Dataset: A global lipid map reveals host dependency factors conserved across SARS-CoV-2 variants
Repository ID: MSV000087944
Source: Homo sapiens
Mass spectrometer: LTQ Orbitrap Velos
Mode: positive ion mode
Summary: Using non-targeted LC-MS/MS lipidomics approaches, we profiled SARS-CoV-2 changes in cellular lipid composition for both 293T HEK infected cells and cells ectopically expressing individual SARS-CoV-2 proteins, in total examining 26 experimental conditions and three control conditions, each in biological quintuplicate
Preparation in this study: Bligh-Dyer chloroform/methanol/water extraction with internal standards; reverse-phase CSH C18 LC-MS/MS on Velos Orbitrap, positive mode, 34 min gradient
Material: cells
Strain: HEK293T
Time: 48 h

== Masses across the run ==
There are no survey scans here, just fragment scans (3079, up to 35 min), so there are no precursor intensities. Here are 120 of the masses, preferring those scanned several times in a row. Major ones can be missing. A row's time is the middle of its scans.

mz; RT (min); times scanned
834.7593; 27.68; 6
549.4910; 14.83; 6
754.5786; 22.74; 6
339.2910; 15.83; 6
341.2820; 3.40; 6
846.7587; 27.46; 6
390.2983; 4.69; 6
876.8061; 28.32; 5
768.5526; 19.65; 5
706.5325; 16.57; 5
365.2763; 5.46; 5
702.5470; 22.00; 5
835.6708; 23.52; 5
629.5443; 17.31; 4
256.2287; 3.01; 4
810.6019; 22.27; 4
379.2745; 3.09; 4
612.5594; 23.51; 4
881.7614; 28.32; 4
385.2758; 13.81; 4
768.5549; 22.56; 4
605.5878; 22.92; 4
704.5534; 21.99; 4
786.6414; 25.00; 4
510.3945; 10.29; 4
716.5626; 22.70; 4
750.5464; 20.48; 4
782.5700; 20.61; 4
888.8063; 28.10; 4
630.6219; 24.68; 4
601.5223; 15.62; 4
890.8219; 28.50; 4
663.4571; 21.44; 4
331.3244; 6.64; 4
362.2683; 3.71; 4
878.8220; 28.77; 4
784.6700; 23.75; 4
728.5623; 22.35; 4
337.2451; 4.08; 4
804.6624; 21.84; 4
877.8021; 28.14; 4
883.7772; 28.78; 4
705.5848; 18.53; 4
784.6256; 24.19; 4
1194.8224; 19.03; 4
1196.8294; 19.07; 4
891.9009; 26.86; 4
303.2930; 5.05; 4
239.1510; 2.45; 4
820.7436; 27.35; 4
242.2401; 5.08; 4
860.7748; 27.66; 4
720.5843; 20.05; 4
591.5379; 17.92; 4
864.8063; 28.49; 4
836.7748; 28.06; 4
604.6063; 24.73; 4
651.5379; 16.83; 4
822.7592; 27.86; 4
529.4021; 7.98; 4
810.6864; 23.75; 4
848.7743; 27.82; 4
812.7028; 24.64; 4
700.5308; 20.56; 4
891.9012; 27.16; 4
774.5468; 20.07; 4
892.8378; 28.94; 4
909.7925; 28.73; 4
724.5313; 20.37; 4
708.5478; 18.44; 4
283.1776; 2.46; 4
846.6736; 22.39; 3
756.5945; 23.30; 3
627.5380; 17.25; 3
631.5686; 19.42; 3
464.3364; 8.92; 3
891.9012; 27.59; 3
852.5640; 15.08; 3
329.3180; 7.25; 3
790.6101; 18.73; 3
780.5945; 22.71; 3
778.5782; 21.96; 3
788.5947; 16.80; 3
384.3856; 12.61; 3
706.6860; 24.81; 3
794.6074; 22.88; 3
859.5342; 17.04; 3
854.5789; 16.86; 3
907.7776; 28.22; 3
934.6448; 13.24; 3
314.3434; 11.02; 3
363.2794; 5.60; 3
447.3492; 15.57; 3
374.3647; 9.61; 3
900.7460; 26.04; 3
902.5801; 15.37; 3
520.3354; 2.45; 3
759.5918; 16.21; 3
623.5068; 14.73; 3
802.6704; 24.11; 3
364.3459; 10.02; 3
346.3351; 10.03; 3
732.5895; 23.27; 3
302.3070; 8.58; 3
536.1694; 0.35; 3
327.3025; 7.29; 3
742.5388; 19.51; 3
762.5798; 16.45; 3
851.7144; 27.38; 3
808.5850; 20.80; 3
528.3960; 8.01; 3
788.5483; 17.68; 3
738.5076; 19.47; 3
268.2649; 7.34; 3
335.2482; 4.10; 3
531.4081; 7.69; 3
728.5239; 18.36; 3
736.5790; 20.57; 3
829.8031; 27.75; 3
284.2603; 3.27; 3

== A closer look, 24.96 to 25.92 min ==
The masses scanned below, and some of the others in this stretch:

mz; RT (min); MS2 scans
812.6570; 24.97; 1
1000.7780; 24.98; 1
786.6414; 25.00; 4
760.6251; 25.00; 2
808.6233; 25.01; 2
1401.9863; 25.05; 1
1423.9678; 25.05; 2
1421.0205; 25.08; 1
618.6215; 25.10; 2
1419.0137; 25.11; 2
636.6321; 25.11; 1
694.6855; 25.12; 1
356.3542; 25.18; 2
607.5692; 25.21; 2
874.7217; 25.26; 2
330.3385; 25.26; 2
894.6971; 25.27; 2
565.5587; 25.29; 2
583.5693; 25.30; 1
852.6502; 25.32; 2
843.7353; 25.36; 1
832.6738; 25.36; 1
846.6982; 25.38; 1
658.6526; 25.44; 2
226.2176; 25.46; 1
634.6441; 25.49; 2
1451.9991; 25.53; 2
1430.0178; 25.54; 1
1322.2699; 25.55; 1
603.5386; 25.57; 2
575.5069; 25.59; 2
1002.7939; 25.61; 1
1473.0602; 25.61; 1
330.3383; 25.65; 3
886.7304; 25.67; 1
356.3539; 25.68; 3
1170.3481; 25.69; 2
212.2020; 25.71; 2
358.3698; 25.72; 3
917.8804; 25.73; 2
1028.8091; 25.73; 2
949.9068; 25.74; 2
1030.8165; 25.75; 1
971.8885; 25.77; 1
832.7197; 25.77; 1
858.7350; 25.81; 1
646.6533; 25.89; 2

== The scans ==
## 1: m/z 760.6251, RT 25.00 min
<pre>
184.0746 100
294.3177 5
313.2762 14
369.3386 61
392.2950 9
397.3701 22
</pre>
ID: Lipid: PC O-35:1 (C43H86NO7P, [M+H]+).
Annotated peaks:
  397.3701 C25H49O3+
  392.2950 C20H43NO4P+
  369.3386 C23H45O3+
  313.2762 C19H37O3+
  294.3177 C20H40N+
  184.0746 C5H15NO4P+

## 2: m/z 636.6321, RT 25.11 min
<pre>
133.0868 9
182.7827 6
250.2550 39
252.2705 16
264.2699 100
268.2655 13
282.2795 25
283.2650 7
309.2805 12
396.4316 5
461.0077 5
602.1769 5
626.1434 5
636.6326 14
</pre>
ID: Level 3: Cer 41:1;O2 | C41H81NO3 | [M+H]+. Only the total of carbons and double bonds is known.
Annotated peaks:
  636.6326 C41H82NO3+ precursor
  309.2805 C20H37O2+
  283.2650 C18H35O2+
  268.2655 C17H34NO+
  264.2699 C18H34N+
  252.2705 C17H34N+
  250.2550 C17H32N+

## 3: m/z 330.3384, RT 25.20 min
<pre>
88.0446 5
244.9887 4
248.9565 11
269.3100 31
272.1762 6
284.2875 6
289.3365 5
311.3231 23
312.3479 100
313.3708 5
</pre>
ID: Tentative composition C20H44NO2+. Some main peaks are unassigned, so the spectrum may be mixed.

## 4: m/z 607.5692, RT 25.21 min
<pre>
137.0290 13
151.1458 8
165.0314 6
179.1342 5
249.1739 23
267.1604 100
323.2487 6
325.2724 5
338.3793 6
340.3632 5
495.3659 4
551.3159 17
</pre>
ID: Tentative composition C39H75O4+.

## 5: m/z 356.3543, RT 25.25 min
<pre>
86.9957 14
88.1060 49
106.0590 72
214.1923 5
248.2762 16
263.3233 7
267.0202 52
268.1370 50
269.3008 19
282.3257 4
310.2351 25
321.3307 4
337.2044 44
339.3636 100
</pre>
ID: Composition C22H46NO2+; not identified further. Some main peaks are unassigned, so the spectrum may be mixed.

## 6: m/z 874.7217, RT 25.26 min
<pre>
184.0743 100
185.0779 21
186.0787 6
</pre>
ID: Tentatively the lipid PC 42:1 (C50H98NO8P, [M+H]+). What was isolated is the M+2 isotope of that ion.

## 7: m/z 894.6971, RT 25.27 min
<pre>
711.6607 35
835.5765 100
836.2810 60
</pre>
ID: Tentative composition C50H98NNaO8P+. Another ion of the same compound would help confirm this. Some main peaks are unassigned, so the spectrum may be mixed.

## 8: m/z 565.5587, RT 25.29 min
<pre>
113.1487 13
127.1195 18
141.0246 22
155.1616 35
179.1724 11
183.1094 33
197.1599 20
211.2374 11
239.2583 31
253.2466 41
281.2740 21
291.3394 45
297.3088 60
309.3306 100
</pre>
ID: Tentative composition C37H73O3+. Another ion of the same compound would help confirm this. Some main peaks are unassigned, so the spectrum may be mixed.

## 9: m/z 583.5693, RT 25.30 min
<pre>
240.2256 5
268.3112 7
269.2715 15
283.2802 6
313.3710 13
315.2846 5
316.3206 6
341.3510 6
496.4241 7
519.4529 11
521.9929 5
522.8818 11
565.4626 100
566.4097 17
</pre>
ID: Composition C37H75O4+; not identified further. A better scan would help confirm this. Some main peaks are unassigned, so the spectrum may be mixed.

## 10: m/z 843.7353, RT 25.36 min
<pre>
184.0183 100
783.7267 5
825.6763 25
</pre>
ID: Tentative composition C49H100N2O6P+. A better scan would help confirm this.

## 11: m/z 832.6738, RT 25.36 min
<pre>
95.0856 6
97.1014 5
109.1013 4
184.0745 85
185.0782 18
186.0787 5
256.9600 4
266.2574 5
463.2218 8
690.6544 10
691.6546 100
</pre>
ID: Tentative composition C47H93NO8P+. What was isolated is the M+2 isotope of that ion.

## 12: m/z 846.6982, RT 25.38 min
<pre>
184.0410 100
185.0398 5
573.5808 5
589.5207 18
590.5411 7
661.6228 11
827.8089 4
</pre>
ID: Tentatively the lipid PC 40:0 (C48H96NO8P, [M+H]+).
Annotated peaks:
  184.0410 C11H6NO2+

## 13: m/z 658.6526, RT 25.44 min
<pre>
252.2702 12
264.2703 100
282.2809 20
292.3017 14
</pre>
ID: [M+H-H2O]+ of Cer 18:1;O2/26:1, C44H85NO3 (rule-based lipid annotation).
Annotated peaks:
  292.3017 C20H38N+
  282.2809 C18H36NO+
  264.2703 C18H34N+
  252.2702 C17H34N+

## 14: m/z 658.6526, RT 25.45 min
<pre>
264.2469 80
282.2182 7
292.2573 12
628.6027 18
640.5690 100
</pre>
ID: Composition C44H84NO2+; not identified further. A better scan would help confirm this.

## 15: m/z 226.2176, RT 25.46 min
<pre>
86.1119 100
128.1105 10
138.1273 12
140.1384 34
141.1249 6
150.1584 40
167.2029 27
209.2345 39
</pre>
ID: Tentative composition C14H28NO+. Another ion of the same compound would help confirm this. Some main peaks are unassigned, so the spectrum may be mixed.

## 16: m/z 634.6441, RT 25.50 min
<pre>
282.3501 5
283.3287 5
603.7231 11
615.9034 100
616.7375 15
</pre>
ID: Reads as inorganic or metal-containing ion.

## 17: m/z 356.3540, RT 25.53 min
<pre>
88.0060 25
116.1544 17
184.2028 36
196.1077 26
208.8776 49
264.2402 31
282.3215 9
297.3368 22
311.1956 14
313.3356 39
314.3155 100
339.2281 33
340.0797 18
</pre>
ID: Tentative composition C22H46NO2+.

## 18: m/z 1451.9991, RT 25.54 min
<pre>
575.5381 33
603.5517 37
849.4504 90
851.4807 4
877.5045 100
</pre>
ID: Tentative composition C79H146NaO17P2+. A better scan would help confirm this. Some main peaks are unassigned, so the spectrum may be mixed.

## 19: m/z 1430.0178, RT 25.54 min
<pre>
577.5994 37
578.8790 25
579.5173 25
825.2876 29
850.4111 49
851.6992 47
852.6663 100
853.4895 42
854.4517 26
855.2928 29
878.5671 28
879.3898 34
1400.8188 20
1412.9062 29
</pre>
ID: Tentative composition C79H147O17P2+. Another ion of the same compound would help confirm this. Some main peaks are unassigned, so the spectrum may be mixed.

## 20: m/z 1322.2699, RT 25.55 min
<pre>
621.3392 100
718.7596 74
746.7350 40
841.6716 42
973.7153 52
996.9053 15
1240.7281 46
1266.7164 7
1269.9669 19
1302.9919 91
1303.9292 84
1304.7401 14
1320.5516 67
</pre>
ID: Tentative composition C84H166N2NaO6+. Another ion of the same compound would help confirm this.

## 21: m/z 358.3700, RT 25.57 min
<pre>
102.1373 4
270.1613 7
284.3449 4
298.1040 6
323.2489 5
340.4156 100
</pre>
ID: Tentative composition C22H48NO2+. Some main peaks are unassigned, so the spectrum may be mixed.

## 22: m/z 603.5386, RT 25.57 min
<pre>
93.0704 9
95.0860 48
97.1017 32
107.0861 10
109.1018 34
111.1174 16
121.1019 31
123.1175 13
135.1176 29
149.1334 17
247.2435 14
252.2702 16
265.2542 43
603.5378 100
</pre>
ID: Composition C39H71O4+; not identified further. Likely class: Glycerolipids.
Annotated peaks:
  603.5378 C39H71O4+ precursor
  265.2542 C18H33O+
  247.2435 C18H31+
  149.1334 C11H17+
  135.1176 C10H15+
  123.1175 C9H15+
  121.1019 C9H13+
  111.1174 C8H15+
  109.1018 C8H13+
  107.0861 C8H11+
  97.1017 C7H13+
  95.0860 C7H11+
  93.0704 C7H9+

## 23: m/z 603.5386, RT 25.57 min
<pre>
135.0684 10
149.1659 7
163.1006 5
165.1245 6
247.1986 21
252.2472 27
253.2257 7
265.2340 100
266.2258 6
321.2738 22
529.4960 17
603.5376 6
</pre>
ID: Composition C39H71O4+; not identified further. A better scan would help confirm this. Some main peaks are unassigned, so the spectrum may be mixed.

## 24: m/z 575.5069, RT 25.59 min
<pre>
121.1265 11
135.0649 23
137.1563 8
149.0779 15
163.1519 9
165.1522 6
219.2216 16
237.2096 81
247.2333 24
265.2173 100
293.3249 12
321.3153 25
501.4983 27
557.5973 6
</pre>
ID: Tentative composition C37H67O4+. A better scan would help confirm this.

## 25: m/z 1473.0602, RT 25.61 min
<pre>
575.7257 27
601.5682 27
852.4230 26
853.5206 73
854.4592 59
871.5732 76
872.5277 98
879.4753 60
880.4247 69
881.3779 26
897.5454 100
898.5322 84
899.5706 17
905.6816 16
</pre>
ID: Tentative composition C81H152NO17P2+. Some main peaks are unassigned, so the spectrum may be mixed.

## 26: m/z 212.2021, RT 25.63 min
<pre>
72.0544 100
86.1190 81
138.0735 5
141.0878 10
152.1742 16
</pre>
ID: Tentative composition C13H26NO+. Some main peaks are unassigned, so the spectrum may be mixed.

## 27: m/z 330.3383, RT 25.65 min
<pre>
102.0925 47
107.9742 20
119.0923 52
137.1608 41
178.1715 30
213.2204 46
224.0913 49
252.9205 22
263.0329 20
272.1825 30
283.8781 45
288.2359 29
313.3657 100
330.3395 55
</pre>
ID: Tentative composition C20H44NO2+. Some main peaks are unassigned, so the spectrum may be mixed.

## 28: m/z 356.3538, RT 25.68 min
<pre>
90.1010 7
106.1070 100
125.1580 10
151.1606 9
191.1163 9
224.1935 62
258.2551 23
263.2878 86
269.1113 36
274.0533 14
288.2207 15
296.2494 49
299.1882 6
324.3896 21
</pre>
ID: Tentative composition C22H46NO2+. Some main peaks are unassigned, so the spectrum may be mixed.

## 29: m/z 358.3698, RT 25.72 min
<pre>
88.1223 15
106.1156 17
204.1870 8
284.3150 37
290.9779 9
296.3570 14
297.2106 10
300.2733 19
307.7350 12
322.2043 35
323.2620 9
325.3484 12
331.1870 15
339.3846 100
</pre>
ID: Tentative composition C22H48NO2+.

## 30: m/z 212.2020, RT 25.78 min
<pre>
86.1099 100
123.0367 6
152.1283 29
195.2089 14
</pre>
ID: Composition C13H26NO+; not identified further.

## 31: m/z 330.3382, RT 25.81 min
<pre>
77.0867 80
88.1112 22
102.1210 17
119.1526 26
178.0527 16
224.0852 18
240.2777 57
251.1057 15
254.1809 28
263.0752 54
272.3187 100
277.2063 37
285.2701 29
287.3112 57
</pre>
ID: Tentative composition C20H44NO2+. Some main peaks are unassigned, so the spectrum may be mixed.

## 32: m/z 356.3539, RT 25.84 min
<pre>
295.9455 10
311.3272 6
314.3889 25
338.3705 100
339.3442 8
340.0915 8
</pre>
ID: Tentative composition C22H46NO2+. Some main peaks are unassigned, so the spectrum may be mixed.

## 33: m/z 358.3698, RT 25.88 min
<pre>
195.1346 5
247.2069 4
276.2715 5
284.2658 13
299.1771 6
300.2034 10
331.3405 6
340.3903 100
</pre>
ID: Tentative composition C22H48NO2+.

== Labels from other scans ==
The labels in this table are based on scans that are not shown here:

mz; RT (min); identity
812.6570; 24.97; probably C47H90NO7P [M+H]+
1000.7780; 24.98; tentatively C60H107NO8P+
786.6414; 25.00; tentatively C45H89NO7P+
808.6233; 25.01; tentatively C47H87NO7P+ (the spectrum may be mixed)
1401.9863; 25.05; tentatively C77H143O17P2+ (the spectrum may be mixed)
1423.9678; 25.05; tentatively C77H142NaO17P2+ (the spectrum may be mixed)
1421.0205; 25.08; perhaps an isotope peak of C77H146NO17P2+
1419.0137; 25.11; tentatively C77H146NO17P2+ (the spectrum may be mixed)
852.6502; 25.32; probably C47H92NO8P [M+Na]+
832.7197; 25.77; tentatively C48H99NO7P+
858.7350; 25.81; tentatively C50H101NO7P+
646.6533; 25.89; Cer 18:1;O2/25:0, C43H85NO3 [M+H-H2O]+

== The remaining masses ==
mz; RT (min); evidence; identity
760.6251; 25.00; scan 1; PC O-35:1, C43H86NO7P [M+H]+
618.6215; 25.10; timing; probably [M+H-H2O]+ of the molecule that gives 636.6321 (Cer 41:1;O2)
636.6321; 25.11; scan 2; Cer 41:1;O2, C41H81NO3 [M+H]+
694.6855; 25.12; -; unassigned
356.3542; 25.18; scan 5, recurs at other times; probably C22H46NO2+ (the spectrum may be mixed) (perhaps background, or a peak's tail)
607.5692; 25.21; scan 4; tentatively C39H75O4+
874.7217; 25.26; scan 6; perhaps an isotope peak of C50H99NO8P+
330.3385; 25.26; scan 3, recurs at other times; tentatively C20H44NO2+ (the spectrum may be mixed) (perhaps background, or a peak's tail)
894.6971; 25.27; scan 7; tentatively C50H98NNaO8P+ (the spectrum may be mixed)
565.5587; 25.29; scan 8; tentatively C37H73O3+ (the spectrum may be mixed)
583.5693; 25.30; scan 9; probably C37H75O4+ (the spectrum may be mixed)
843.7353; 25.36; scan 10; tentatively C49H100N2O6P+
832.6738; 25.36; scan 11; perhaps an isotope peak of C47H93NO8P+
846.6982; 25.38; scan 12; tentatively PC 40:0, C48H96NO8P [M+H]+
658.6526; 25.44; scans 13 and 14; Cer 18:1;O2/26:1, C44H85NO3 [M+H-H2O]+
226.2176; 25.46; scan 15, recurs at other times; tentatively C14H28NO+ (the spectrum may be mixed) (perhaps background, or a peak's tail)
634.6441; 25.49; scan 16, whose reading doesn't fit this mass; unassigned
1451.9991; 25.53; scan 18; tentatively C79H146NaO17P2+ (the spectrum may be mixed)
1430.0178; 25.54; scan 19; tentatively C79H147O17P2+ (the spectrum may be mixed)
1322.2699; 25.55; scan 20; tentatively C84H166N2NaO6+
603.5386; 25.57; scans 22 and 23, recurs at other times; C39H71O4+ (perhaps background, or a peak's tail)
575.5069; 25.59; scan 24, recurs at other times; tentatively C37H67O4+ (perhaps background, or a peak's tail)
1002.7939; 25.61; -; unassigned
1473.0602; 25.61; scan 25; tentatively C81H152NO17P2+ (the spectrum may be mixed)
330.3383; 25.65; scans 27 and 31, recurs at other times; tentatively C20H44NO2+ (the spectrum may be mixed) (perhaps background, or a peak's tail)
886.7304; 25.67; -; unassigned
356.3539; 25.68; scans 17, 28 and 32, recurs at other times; tentatively C22H46NO2+ (perhaps background, or a peak's tail)
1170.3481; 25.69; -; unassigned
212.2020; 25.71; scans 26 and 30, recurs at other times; tentatively C13H26NO+ (the spectrum may be mixed) (perhaps background, or a peak's tail)
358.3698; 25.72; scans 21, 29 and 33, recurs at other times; tentatively C22H48NO2+ (the spectrum may be mixed) (perhaps background, or a peak's tail)
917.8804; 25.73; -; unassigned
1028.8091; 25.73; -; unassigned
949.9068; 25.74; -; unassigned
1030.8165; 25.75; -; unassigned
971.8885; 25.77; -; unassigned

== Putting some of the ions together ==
- At 25.11 min, 2 masses probably come from one molecule, Cer 41:1;O2 (C41H81NO3): 636.6321 [M+H]+ and 618.6215 [M+H-H2O]+.